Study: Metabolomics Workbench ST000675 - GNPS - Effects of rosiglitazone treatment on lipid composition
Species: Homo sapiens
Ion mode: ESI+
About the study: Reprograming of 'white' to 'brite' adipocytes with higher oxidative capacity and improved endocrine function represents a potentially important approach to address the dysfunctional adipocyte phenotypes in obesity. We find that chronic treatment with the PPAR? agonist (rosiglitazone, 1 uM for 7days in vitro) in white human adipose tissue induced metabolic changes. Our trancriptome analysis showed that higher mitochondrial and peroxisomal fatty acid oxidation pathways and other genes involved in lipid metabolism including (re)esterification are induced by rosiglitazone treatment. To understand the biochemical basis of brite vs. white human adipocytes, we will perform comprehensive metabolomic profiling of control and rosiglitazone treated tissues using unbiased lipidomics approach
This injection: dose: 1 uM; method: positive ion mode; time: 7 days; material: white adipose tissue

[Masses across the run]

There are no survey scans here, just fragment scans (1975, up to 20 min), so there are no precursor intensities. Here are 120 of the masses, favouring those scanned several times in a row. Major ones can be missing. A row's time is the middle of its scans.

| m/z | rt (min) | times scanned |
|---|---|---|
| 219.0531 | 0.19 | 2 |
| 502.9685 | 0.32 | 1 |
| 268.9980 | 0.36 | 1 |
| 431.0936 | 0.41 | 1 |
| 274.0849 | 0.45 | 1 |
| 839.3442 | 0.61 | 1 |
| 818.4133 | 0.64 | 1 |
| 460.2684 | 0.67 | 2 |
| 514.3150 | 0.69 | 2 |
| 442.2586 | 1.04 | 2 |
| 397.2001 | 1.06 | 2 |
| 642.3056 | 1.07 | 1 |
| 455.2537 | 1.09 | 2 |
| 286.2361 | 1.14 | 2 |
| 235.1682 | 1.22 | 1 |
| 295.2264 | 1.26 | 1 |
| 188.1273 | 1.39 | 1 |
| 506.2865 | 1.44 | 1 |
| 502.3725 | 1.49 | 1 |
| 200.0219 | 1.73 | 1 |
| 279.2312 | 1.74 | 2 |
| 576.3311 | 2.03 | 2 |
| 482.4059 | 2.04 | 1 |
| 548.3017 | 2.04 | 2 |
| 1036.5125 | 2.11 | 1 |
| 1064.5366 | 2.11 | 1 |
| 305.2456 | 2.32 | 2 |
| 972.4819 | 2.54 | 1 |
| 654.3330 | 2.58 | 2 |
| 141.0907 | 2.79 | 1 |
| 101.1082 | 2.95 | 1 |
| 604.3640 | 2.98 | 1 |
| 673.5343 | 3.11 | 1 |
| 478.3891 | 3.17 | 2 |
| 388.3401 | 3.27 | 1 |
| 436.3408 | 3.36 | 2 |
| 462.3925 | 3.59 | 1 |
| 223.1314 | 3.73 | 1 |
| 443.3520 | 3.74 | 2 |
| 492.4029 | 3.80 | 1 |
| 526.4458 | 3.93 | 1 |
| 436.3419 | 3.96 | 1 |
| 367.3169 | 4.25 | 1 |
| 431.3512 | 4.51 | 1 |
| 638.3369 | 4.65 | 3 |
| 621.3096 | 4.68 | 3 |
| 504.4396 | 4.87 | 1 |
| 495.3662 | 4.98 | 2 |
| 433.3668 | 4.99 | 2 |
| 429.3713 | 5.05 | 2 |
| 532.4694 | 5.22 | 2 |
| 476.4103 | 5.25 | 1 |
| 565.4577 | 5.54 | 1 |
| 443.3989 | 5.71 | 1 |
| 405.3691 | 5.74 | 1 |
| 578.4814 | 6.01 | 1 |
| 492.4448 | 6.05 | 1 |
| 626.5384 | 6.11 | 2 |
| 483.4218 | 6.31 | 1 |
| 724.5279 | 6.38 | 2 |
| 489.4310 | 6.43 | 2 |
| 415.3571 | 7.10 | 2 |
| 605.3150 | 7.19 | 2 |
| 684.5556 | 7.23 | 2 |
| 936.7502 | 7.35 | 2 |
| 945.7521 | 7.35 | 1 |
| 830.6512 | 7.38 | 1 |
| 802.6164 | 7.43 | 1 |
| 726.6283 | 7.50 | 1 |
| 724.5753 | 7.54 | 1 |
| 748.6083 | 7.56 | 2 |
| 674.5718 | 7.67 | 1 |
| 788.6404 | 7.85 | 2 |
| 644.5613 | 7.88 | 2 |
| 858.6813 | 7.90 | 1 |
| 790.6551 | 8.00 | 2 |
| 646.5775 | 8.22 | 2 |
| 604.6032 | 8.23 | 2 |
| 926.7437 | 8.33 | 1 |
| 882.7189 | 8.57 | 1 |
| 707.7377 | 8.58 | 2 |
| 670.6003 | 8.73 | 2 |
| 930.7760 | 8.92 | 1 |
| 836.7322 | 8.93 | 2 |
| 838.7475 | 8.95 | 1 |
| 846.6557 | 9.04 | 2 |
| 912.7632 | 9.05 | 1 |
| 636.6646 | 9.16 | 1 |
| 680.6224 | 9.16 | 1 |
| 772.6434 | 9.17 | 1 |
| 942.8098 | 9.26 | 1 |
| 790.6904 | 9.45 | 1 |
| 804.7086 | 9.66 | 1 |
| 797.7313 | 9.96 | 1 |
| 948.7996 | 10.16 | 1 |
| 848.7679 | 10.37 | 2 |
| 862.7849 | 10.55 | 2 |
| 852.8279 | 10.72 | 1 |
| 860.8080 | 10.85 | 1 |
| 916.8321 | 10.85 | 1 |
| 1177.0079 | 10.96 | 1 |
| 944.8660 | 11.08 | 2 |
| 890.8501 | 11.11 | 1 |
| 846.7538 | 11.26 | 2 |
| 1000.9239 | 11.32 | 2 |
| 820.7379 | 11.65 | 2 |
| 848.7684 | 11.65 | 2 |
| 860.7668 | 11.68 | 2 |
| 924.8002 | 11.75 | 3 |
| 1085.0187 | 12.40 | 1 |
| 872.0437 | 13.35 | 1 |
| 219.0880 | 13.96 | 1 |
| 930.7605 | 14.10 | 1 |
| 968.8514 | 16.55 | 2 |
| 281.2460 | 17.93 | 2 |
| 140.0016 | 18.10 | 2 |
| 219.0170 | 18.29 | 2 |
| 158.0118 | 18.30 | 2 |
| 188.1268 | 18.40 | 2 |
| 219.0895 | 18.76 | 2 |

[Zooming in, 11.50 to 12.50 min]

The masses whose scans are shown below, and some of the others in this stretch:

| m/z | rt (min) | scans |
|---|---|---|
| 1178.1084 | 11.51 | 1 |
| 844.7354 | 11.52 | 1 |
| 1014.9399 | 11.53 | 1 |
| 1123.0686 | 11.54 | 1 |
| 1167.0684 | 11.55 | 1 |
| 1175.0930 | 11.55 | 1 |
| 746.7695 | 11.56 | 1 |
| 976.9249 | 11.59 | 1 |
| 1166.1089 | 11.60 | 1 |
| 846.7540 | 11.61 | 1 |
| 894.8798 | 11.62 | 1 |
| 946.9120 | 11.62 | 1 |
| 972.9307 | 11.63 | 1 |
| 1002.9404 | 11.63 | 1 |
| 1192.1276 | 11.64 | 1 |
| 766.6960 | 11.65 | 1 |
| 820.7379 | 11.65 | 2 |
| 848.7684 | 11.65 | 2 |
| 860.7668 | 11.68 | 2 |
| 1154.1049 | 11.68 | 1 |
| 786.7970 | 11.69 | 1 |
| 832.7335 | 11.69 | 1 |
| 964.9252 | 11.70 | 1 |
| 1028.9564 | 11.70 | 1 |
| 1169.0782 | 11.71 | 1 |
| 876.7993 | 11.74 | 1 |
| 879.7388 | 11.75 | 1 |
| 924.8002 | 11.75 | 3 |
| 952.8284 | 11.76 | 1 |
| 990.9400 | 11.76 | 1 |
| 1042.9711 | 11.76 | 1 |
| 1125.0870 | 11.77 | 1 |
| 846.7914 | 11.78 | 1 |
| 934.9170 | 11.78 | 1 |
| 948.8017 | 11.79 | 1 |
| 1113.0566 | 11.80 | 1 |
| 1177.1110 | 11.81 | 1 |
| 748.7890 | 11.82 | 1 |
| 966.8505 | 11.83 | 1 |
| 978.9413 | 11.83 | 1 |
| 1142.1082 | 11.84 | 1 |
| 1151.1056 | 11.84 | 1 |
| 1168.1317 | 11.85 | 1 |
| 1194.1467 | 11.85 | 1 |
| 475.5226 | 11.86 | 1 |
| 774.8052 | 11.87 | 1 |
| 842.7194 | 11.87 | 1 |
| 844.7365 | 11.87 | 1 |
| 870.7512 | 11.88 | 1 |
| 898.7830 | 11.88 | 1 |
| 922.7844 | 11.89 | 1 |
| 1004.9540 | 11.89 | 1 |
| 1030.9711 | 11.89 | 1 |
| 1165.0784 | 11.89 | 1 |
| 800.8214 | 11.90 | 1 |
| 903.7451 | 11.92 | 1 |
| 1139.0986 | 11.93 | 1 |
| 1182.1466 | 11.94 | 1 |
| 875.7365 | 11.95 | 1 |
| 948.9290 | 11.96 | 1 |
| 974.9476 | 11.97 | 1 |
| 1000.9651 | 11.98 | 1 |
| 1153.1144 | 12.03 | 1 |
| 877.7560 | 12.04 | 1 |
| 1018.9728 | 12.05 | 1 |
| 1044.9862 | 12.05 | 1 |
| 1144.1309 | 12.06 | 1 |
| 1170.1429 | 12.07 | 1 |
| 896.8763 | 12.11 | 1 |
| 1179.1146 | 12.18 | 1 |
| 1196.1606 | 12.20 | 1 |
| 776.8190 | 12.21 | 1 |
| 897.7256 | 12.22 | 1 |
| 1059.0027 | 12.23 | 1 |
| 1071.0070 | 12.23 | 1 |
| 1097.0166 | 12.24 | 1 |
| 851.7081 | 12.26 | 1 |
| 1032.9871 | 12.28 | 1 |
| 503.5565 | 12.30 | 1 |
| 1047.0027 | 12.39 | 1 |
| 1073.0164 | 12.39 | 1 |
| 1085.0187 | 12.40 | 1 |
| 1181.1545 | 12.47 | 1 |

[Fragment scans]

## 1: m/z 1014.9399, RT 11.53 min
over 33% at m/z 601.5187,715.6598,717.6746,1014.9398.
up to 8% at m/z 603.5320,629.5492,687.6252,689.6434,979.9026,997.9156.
triacylglycerol; TG 62:3; C65H120O6; [M+NH4]+. Sum composition; the individual chains are not resolved.
Fragment ions: 601.5187: C39H69O4+; 603.5320: C39H71O4+; 629.5492: C41H73O4+; 687.6252: C45H83O4+; 689.6434: C45H85O4+; 715.6598: C47H87O4+; 717.6746: C47H89O4+; 997.9156: C65H121O6+ (NH3 lost); 1014.9398: C65H124NO6+ (precursor)

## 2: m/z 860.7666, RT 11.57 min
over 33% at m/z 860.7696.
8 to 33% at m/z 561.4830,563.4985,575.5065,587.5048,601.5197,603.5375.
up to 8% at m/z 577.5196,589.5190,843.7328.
[M+NH4]+ of TG 51:3, C54H98O6 (rule-based lipid annotation). Only the total of carbons and double bonds is known.
Fragment ions: 575.5065: C37H67O4+; 577.5196: C37H69O4+; 587.5048: C38H67O4+; 589.5190: C38H69O4+; 601.5197: C39H69O4+; 603.5375: C39H71O4+; 860.7696: C54H102NO6+ (precursor)

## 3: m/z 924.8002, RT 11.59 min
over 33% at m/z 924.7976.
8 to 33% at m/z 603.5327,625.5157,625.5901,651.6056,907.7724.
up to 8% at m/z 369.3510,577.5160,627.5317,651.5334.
Lipid: TG 56:6 (C59H102O6, [M+NH4]+).
Fragment ions: 369.3510: C27H45+; 577.5160: C37H69O4+; 603.5327: C39H71O4+; 625.5157: C41H69O4+; 625.5901: C43H77O2+; 627.5317: C41H71O4+; 651.5334: C43H71O4+; 651.6056: C45H79O2+; 907.7724: C59H103O6+ (NH3 lost); 924.7976: C59H106NO6+ (precursor)

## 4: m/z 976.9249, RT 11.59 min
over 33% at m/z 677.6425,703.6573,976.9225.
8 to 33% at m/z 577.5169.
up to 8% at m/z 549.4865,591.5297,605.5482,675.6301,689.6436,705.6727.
[M+NH4]+ of TG 59:1, C62H118O6 (rule-based lipid annotation). Sum composition; the individual chains are not resolved.
Fragment ions: 549.4865: C35H65O4+; 577.5169: C37H69O4+; 605.5482: C39H73O4+; 675.6301: C44H83O4+; 677.6425: C44H85O4+; 689.6436: C45H85O4+; 703.6573: C46H87O4+; 976.9225: C62H122NO6+ (precursor)

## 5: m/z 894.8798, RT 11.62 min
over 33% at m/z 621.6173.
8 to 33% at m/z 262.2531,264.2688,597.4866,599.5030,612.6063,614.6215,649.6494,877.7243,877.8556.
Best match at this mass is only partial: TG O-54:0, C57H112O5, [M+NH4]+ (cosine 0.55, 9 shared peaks). Formula: undetermined. Losses from the precursor: NH3 to 877.8556.

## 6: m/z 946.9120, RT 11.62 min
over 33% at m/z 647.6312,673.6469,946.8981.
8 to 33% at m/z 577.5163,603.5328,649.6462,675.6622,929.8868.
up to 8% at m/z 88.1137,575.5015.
Ion formula C61H120NO5+; adduct and structure open. Estimated probability 0.98. Class: Glycerolipids.
Fragment ions: 577.5163: C37H69O4+; 647.6312: C43H83O3+; 649.6462: C43H85O3+; 673.6469: C45H85O3+; 675.6622: C45H87O3+; 929.8868: C61H117O5+ (NH3 lost)

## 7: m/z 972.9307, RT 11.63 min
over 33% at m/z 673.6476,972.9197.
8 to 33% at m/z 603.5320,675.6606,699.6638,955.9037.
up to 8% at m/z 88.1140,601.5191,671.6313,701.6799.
Level 4: C63H118O5 | [M+NH4]+.
Fragment ions: 603.5320: C39H71O4+; 671.6313: C45H83O3+; 673.6476: C45H85O3+; 675.6606: C45H87O3+; 699.6638: C47H87O3+; 701.6799: C47H89O3+; 955.9037: C63H119O5+ (NH3 lost)

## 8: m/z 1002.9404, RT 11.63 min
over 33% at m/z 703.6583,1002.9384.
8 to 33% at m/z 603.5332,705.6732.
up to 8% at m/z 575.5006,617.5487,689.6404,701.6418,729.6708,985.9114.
[M+NH4]+ of TG 61:2, C64H120O6 (rule-based lipid annotation).
Fragment ions: 575.5006: C37H67O4+; 603.5332: C39H71O4+; 701.6418: C46H85O4+; 703.6583: C46H87O4+; 705.6732: C46H89O4+; 729.6708: C48H89O4+; 1002.9384: C64H124NO6+ (precursor)

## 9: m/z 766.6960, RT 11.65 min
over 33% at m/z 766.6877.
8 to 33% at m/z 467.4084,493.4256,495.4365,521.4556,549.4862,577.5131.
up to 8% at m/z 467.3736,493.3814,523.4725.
C47H92NO6+; most likely C47H88O6 as [M+NH4]+. No structure assigned. Estimated probability 0.98. Class: Glycerolipids.
Fragment ions: 467.3736: C28H51O5+; 467.4084: C29H55O4+; 493.4256: C31H57O4+; 521.4556: C33H61O4+; 523.4725: C33H63O4+; 549.4862: C35H65O4+; 766.6877: C47H92NO6+ (precursor)

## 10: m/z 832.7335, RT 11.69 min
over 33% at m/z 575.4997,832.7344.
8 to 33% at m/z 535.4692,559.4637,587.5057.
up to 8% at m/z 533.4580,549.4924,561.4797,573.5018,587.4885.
Ion formula C52H98NO6+; adduct and structure open. Estimated probability 0.92. Class: Glycerolipids.
Fragment ions: 533.4580: C34H61O4+; 535.4692: C34H63O4+; 549.4924: C35H65O4+; 575.4997: C37H67O4+; 587.5057: C38H67O4+; 832.7344: C52H98NO6+ (precursor)

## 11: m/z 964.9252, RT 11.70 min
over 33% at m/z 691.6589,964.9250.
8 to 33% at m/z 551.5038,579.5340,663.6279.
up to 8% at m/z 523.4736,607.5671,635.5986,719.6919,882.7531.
triacylglycerol; TG 58:0; C61H118O6; [M+NH4]+. Only the total of carbons and double bonds is known.
Fragment ions: 551.5038: C35H67O4+; 579.5340: C37H71O4+; 607.5671: C39H75O4+; 635.5986: C41H79O4+; 663.6279: C43H83O4+; 691.6589: C45H87O4+; 719.6919: C47H91O4+; 964.9250: C61H122NO6+ (precursor)

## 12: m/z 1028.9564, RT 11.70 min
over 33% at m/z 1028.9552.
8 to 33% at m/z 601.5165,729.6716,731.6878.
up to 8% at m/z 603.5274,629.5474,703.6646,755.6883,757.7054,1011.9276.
C66H126NO6+; most likely C66H122O6 as [M+NH4]+. No structure assigned. Estimated probability 0.99.
Fragment ions: 601.5165: C39H69O4+; 629.5474: C41H73O4+; 703.6646: C46H87O4+; 729.6716: C48H89O4+; 731.6878: C48H91O4+; 755.6883: C50H91O4+; 757.7054: C50H93O4+; 1011.9276: C66H123O6+ (NH3 lost); 1028.9552: C66H126NO6+ (precursor)

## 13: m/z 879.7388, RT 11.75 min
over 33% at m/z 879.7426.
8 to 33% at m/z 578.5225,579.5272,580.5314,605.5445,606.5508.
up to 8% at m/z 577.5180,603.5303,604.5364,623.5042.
Ion formula probably C57H99O6+. Another ion of the same compound would help confirm this.

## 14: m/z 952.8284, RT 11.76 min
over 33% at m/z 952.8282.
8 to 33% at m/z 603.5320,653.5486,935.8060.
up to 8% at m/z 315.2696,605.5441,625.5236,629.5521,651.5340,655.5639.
Level 3: TG 58:6 | C61H106O6 | [M+NH4]+. Sum composition; the individual chains are not resolved.
Fragment ions: 315.2696: C22H35O+; 603.5320: C39H71O4+; 625.5236: C41H69O4+; 629.5521: C41H73O4+; 651.5340: C43H71O4+; 653.5486: C43H73O4+; 655.5639: C43H75O4+; 935.8060: C61H107O6+ (NH3 lost); 952.8282: C61H110NO6+ (precursor)

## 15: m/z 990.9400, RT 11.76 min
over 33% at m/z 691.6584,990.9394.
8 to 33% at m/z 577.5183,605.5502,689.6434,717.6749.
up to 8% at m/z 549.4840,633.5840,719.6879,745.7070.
Level 3: TG 60:1 | C63H120O6 | [M+NH4]+.
Fragment ions: 549.4840: C35H65O4+; 577.5183: C37H69O4+; 605.5502: C39H73O4+; 689.6434: C45H85O4+; 691.6584: C45H87O4+; 717.6749: C47H89O4+; 719.6879: C47H91O4+; 745.7070: C49H93O4+; 990.9394: C63H124NO6+ (precursor)

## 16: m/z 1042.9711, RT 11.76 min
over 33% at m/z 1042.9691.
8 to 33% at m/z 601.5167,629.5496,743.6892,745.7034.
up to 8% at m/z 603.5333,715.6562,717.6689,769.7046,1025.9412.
Ion formula C67H128NO6+; adduct and structure open. Estimated probability 0.99. Class: Glycerolipids.
Fragment ions: 601.5167: C39H69O4+; 603.5333: C39H71O4+; 629.5496: C41H73O4+; 715.6562: C47H87O4+; 743.6892: C49H91O4+; 745.7034: C49H93O4+; 769.7046: C51H93O4+; 1025.9412: C67H125O6+ (NH3 lost); 1042.9691: C67H128NO6+ (precursor)

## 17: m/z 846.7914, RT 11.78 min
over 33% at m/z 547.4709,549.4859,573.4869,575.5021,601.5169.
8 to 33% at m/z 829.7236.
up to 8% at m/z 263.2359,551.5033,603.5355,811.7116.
Ion formula probably C54H104NO5+.
Fragment ions: 547.4709: C35H63O4+; 549.4859: C35H65O4+; 575.5021: C37H67O4+; 603.5355: C39H71O4+

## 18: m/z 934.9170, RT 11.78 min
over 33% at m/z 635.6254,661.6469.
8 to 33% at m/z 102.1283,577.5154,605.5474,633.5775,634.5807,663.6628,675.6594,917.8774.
Ion formula probably C60H120NO5+. Estimated probability 0.74.
Fragment ions: 661.6469: C44H85O3+; 663.6628: C44H87O3+

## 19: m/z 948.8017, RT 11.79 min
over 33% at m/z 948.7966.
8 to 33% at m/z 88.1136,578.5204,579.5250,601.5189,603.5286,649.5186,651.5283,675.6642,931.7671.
Ion formula probably C61H106NO6+. Estimated probability 0.89. Class: Glycerolipids.
Fragment ions: 601.5189: C39H69O4+; 649.5186: C43H69O4+; 675.6642: C45H87O3+; 948.7966: C61H106NO6+ (precursor)

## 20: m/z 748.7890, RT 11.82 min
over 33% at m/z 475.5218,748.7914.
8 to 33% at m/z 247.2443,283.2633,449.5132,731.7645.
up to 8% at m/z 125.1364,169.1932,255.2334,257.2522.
Ion formula probably C50H102NO2+. Estimated probability 0.80.
Ranked candidates for C50H98O2 [M+NH4]+: 2-tetradecyloctadecyl (Z)-octadec-9-enoate, CCCCCCCCC=CCCCCCCCC(=O)OCC(CCCCCCCCCCCCCC)CCCCCCCCCCCCCCCC 0.20; dotriacontan-15-yl (Z)-octadec-9-enoate, CCCCCCCCC=CCCCCCCCC(=O)OC(CCCCCCCCCCCCCC)CCCCCCCCCCCCCCCCC 0.15; not listed 0.65
Fragment ions: 247.2443: C18H31+; 255.2334: C16H31O2+; 283.2633: C18H35O2+; 475.5218: C34H67+; 731.7645: C50H99O2+ (NH3 lost); 748.7914: C50H102NO2+ (precursor)

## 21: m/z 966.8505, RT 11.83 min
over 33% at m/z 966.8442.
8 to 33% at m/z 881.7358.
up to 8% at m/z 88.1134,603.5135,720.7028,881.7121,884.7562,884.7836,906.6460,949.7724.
Ion formula probably C62H112NO6+. A better scan would help confirm this.

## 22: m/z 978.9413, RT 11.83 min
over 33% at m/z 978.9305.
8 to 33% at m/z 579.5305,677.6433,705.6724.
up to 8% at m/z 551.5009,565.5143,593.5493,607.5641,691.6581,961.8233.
Level 3: TG 59:0 | C62H120O6 | [M+NH4]+. Sum composition; the individual chains are not resolved.
Fragment ions: 551.5009: C35H67O4+; 593.5493: C38H73O4+; 607.5641: C39H75O4+; 677.6433: C44H85O4+; 691.6581: C45H87O4+; 705.6724: C46H89O4+

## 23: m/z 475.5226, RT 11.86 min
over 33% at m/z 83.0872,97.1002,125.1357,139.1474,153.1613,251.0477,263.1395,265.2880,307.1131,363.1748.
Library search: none. Formula: undetermined. By mass alone: 139.1474 C10H19+, 97.1002 C7H13+.

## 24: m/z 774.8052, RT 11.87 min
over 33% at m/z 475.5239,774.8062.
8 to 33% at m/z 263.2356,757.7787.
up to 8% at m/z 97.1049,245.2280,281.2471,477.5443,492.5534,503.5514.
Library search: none. Formula: undetermined. Losses from the precursor: NH3 to 757.7787.

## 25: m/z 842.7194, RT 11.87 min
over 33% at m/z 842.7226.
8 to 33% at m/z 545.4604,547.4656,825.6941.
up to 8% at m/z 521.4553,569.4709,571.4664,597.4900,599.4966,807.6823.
Ion formula C53H96NO6+; adduct and structure open. Estimated probability 1.00. Class: Glycerolipids.
Fragment ions: 521.4553: C33H61O4+; 545.4604: C35H61O4+; 597.4900: C39H65O4+; 807.6823: C53H91O5+ (H2O + NH3 lost); 825.6941: C53H93O6+ (NH3 lost); 842.7226: C53H96NO6+ (precursor)

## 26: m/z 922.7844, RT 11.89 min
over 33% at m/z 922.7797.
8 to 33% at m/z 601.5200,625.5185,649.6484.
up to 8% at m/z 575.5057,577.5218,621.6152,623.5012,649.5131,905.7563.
Level 3: TG 56:7 | C59H100O6 | [M+NH4]+. Only the total of carbons and double bonds is known.
Fragment ions: 575.5057: C37H67O4+; 577.5218: C37H69O4+; 601.5200: C39H69O4+; 621.6152: C41H81O3+; 623.5012: C41H67O4+; 625.5185: C41H69O4+; 649.6484: C43H85O3+; 905.7563: C59H101O6+ (NH3 lost); 922.7797: C59H104NO6+ (precursor)

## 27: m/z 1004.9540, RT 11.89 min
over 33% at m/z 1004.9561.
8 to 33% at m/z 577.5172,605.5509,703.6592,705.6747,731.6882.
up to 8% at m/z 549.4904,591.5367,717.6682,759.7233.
Level 3: TG 61:1 | C64H122O6 | [M+NH4]+. Sum composition; the individual chains are not resolved.
Fragment ions: 577.5172: C37H69O4+; 591.5367: C38H71O4+; 605.5509: C39H73O4+; 703.6592: C46H87O4+; 705.6747: C46H89O4+; 731.6882: C48H91O4+; 759.7233: C50H95O4+; 1004.9561: C64H126NO6+ (precursor)

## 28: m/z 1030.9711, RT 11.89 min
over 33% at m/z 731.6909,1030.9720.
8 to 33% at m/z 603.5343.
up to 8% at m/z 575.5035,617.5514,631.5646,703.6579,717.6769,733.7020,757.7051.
Ion formula probably C66H128NO6+.
Fragment ions: 575.5035: C37H67O4+; 603.5343: C39H71O4+; 617.5514: C40H73O4+; 631.5646: C41H75O4+; 703.6579: C46H87O4+; 717.6769: C47H89O4+; 731.6909: C48H91O4+; 733.7020: C48H93O4+; 757.7051: C50H93O4+; 1030.9720: C66H128NO6+ (precursor)

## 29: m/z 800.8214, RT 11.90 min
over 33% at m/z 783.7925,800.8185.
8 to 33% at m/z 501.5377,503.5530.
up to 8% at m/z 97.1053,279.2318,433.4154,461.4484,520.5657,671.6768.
Ion formula probably C54H106NO2+. Estimated probability 0.59.
Fragment ions: 279.2318: C18H31O2+; 501.5377: C36H69+; 503.5530: C36H71+; 671.6768: C46H87O2+; 783.7925: C54H103O2+ (NH3 lost); 800.8185: C54H106NO2+ (precursor)

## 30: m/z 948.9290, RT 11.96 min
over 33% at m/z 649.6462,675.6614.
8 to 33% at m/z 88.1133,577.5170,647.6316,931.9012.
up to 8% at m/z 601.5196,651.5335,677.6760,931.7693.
Ion formula C61H122NO5+; adduct and structure open. Estimated probability 0.99. Class: Glycerolipids.
Fragment ions: 647.6316: C43H83O3+; 649.6462: C43H85O3+; 675.6614: C45H87O3+; 677.6760: C45H89O3+; 931.9012: C61H119O5+ (NH3 lost)

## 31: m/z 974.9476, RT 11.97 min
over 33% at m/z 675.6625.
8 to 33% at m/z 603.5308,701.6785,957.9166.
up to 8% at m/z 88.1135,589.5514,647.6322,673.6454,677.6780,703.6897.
Ion formula probably C63H124NO5+.
Fragment ions: 673.6454: C45H85O3+; 675.6625: C45H87O3+; 677.6780: C45H89O3+; 701.6785: C47H89O3+; 957.9166: C63H121O5+ (NH3 lost)

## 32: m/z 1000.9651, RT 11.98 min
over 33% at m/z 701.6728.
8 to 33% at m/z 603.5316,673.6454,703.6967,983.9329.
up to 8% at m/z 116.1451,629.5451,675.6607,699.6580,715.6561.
Ion formula probably C65H126NO5+. Another ion of the same compound would help confirm this. Estimated probability 0.83.
Fragment ions: 603.5316: C39H71O4+; 673.6454: C45H85O3+; 675.6607: C45H87O3+; 703.6967: C47H91O3+; 715.6561: C47H87O4+; 983.9329: C65H123O5+ (NH3 lost)

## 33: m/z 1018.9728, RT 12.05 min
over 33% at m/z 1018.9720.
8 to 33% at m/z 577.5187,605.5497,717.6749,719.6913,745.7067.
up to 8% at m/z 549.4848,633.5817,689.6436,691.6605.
triacylglycerol; TG 62:1; C65H124O6; [M+NH4]+. Only the total of carbons and double bonds is known.
Fragment ions: 577.5187: C37H69O4+; 605.5497: C39H73O4+; 633.5817: C41H77O4+; 689.6436: C45H85O4+; 691.6605: C45H87O4+; 717.6749: C47H89O4+; 719.6913: C47H91O4+; 745.7067: C49H93O4+; 1018.9720: C65H128NO6+ (precursor)

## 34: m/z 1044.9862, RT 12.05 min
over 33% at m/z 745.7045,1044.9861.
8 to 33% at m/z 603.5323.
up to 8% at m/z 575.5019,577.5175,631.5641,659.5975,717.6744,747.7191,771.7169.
Ion formula probably C67H130NO6+.
Fragment ions: 575.5019: C37H67O4+; 577.5175: C37H69O4+; 603.5323: C39H71O4+; 631.5641: C41H75O4+; 659.5975: C43H79O4+; 717.6744: C47H89O4+; 745.7045: C49H93O4+; 747.7191: C49H95O4+; 1044.9861: C67H130NO6+ (precursor)

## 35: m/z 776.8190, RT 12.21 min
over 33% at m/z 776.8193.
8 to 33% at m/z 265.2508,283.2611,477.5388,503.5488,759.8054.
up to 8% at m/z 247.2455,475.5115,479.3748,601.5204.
Ion formula probably C52H106NO2+. A better scan would help confirm this.

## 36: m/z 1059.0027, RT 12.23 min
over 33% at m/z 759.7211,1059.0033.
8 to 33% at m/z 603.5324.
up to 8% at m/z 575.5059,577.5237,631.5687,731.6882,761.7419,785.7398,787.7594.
Ion formula probably C68H132NO6+.
Fragment ions: 603.5324: C39H71O4+; 631.5687: C41H75O4+; 731.6882: C48H91O4+; 759.7211: C50H95O4+; 761.7419: C50H97O4+; 785.7398: C52H97O4+; 1059.0033: C68H132NO6+ (precursor)

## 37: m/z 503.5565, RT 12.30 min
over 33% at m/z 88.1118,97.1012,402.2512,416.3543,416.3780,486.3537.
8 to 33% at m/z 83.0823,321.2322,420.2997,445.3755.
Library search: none. Formula: undetermined. By mass alone: 97.1012 C7H13+, 88.1118 C5H14N+.

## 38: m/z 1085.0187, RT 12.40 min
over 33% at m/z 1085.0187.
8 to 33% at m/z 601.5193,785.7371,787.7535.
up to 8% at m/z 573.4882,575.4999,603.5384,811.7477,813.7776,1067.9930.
Ion formula probably C70H134NO6+.
Fragment ions: 601.5193: C39H69O4+; 603.5384: C39H71O4+; 785.7371: C52H97O4+; 787.7535: C52H99O4+; 1067.9930: C70H131O6+ (NH3 lost); 1085.0187: C70H134NO6+ (precursor)

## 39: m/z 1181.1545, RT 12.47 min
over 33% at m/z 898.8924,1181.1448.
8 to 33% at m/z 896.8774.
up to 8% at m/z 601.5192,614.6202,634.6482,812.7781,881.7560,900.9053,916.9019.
Ion formula probably C78H150NO5+. Estimated probability 0.61.
Fragment ions: 896.8774: C60H114NO3+; 898.8924: C60H116NO3+; 900.9053: C60H118NO3+; 916.9019: C60H118NO4+; 1181.1448: C78H150NO5+ (precursor)

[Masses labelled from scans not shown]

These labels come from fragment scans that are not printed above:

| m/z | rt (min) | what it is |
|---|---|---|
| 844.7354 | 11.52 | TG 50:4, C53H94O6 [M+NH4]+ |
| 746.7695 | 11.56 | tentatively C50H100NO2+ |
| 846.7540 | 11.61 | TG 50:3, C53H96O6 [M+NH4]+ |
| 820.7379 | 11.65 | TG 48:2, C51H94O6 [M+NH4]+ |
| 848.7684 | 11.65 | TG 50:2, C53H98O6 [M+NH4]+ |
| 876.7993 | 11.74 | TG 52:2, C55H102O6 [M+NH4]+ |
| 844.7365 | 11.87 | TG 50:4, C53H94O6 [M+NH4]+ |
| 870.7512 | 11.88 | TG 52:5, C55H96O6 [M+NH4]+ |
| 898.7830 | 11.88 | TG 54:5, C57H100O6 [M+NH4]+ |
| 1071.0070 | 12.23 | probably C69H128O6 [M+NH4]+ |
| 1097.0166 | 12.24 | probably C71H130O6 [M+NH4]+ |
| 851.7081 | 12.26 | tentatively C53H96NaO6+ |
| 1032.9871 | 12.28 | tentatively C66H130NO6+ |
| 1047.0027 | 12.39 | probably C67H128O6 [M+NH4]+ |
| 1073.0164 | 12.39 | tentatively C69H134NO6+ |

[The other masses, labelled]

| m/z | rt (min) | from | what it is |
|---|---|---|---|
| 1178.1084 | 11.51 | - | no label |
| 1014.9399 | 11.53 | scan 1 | TG 62:3, C65H120O6 [M+NH4]+ |
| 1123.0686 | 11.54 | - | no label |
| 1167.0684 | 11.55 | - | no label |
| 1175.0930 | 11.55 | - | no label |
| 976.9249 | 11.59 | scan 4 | TG 59:1, C62H118O6 [M+NH4]+ |
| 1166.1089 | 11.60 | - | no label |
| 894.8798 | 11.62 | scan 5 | no label |
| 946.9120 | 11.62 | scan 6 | C61H120NO5+ |
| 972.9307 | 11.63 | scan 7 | probably C63H118O5 [M+NH4]+ |
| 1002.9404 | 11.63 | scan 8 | TG 61:2, C64H120O6 [M+NH4]+ |
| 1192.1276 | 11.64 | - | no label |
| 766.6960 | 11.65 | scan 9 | probably C47H88O6 [M+NH4]+ |
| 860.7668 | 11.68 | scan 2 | TG 51:3, C54H98O6 [M+NH4]+ |
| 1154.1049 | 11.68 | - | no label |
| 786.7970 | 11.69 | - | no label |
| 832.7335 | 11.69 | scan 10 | C52H98NO6+ |
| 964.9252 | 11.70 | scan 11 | TG 58:0, C61H118O6 [M+NH4]+ |
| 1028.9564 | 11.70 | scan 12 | probably C66H122O6 [M+NH4]+ |
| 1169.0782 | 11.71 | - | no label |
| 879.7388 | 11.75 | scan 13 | tentatively C57H99O6+ |
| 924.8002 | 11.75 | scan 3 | TG 56:6, C59H102O6 [M+NH4]+ |
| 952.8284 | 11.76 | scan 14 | TG 58:6, C61H106O6 [M+NH4]+ |
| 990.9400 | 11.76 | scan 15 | TG 60:1, C63H120O6 [M+NH4]+ |
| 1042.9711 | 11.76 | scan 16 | C67H128NO6+ |
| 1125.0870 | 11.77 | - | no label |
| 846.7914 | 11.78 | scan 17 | tentatively C54H104NO5+ |
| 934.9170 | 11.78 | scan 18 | tentatively C60H120NO5+ |
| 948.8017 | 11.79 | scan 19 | tentatively C61H106NO6+ |
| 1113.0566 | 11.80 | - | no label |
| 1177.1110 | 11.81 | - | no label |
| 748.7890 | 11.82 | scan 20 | tentatively C50H102NO2+ |
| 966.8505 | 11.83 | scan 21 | tentatively C62H112NO6+ |
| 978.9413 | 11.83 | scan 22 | TG 59:0, C62H120O6 [M+NH4]+ |
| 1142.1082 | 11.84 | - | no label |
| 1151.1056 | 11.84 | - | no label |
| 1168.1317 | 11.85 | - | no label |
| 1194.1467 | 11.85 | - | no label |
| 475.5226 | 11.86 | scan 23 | no label |
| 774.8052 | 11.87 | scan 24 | no label |
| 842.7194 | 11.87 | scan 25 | C53H96NO6+ |
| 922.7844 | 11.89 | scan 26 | TG 56:7, C59H100O6 [M+NH4]+ |
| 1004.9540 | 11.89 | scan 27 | TG 61:1, C64H122O6 [M+NH4]+ |
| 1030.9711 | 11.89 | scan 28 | tentatively C66H128NO6+ |
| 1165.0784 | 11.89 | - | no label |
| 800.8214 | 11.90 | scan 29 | tentatively C54H106NO2+ |
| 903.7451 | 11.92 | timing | probably [M+Na]+ of the molecule that gives 898.7830 (TG 54:5) |
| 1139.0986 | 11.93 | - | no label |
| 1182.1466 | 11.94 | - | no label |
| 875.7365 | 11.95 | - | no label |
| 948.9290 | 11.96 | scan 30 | C61H122NO5+ |
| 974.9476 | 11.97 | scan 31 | tentatively C63H124NO5+ |
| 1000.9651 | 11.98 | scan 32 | tentatively C65H126NO5+ |
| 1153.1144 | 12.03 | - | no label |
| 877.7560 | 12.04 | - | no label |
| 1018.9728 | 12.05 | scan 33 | TG 62:1, C65H124O6 [M+NH4]+ |
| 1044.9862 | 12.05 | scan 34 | tentatively C67H130NO6+ |
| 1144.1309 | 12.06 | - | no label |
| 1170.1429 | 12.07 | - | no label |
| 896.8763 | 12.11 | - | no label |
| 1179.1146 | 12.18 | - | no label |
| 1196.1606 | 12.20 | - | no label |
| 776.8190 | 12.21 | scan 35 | tentatively C52H106NO2+ |
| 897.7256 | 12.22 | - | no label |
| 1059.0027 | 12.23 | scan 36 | tentatively C68H132NO6+ |
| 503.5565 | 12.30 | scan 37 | no label |
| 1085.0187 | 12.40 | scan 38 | tentatively C70H134NO6+ |
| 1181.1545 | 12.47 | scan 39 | tentatively C78H150NO5+ |

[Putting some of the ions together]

- At 11.88 min, 2 masses probably come from one molecule, TG 54:5 (C57H100O6): 898.7830 [M+NH4]+ and 903.7451 [M+Na]+.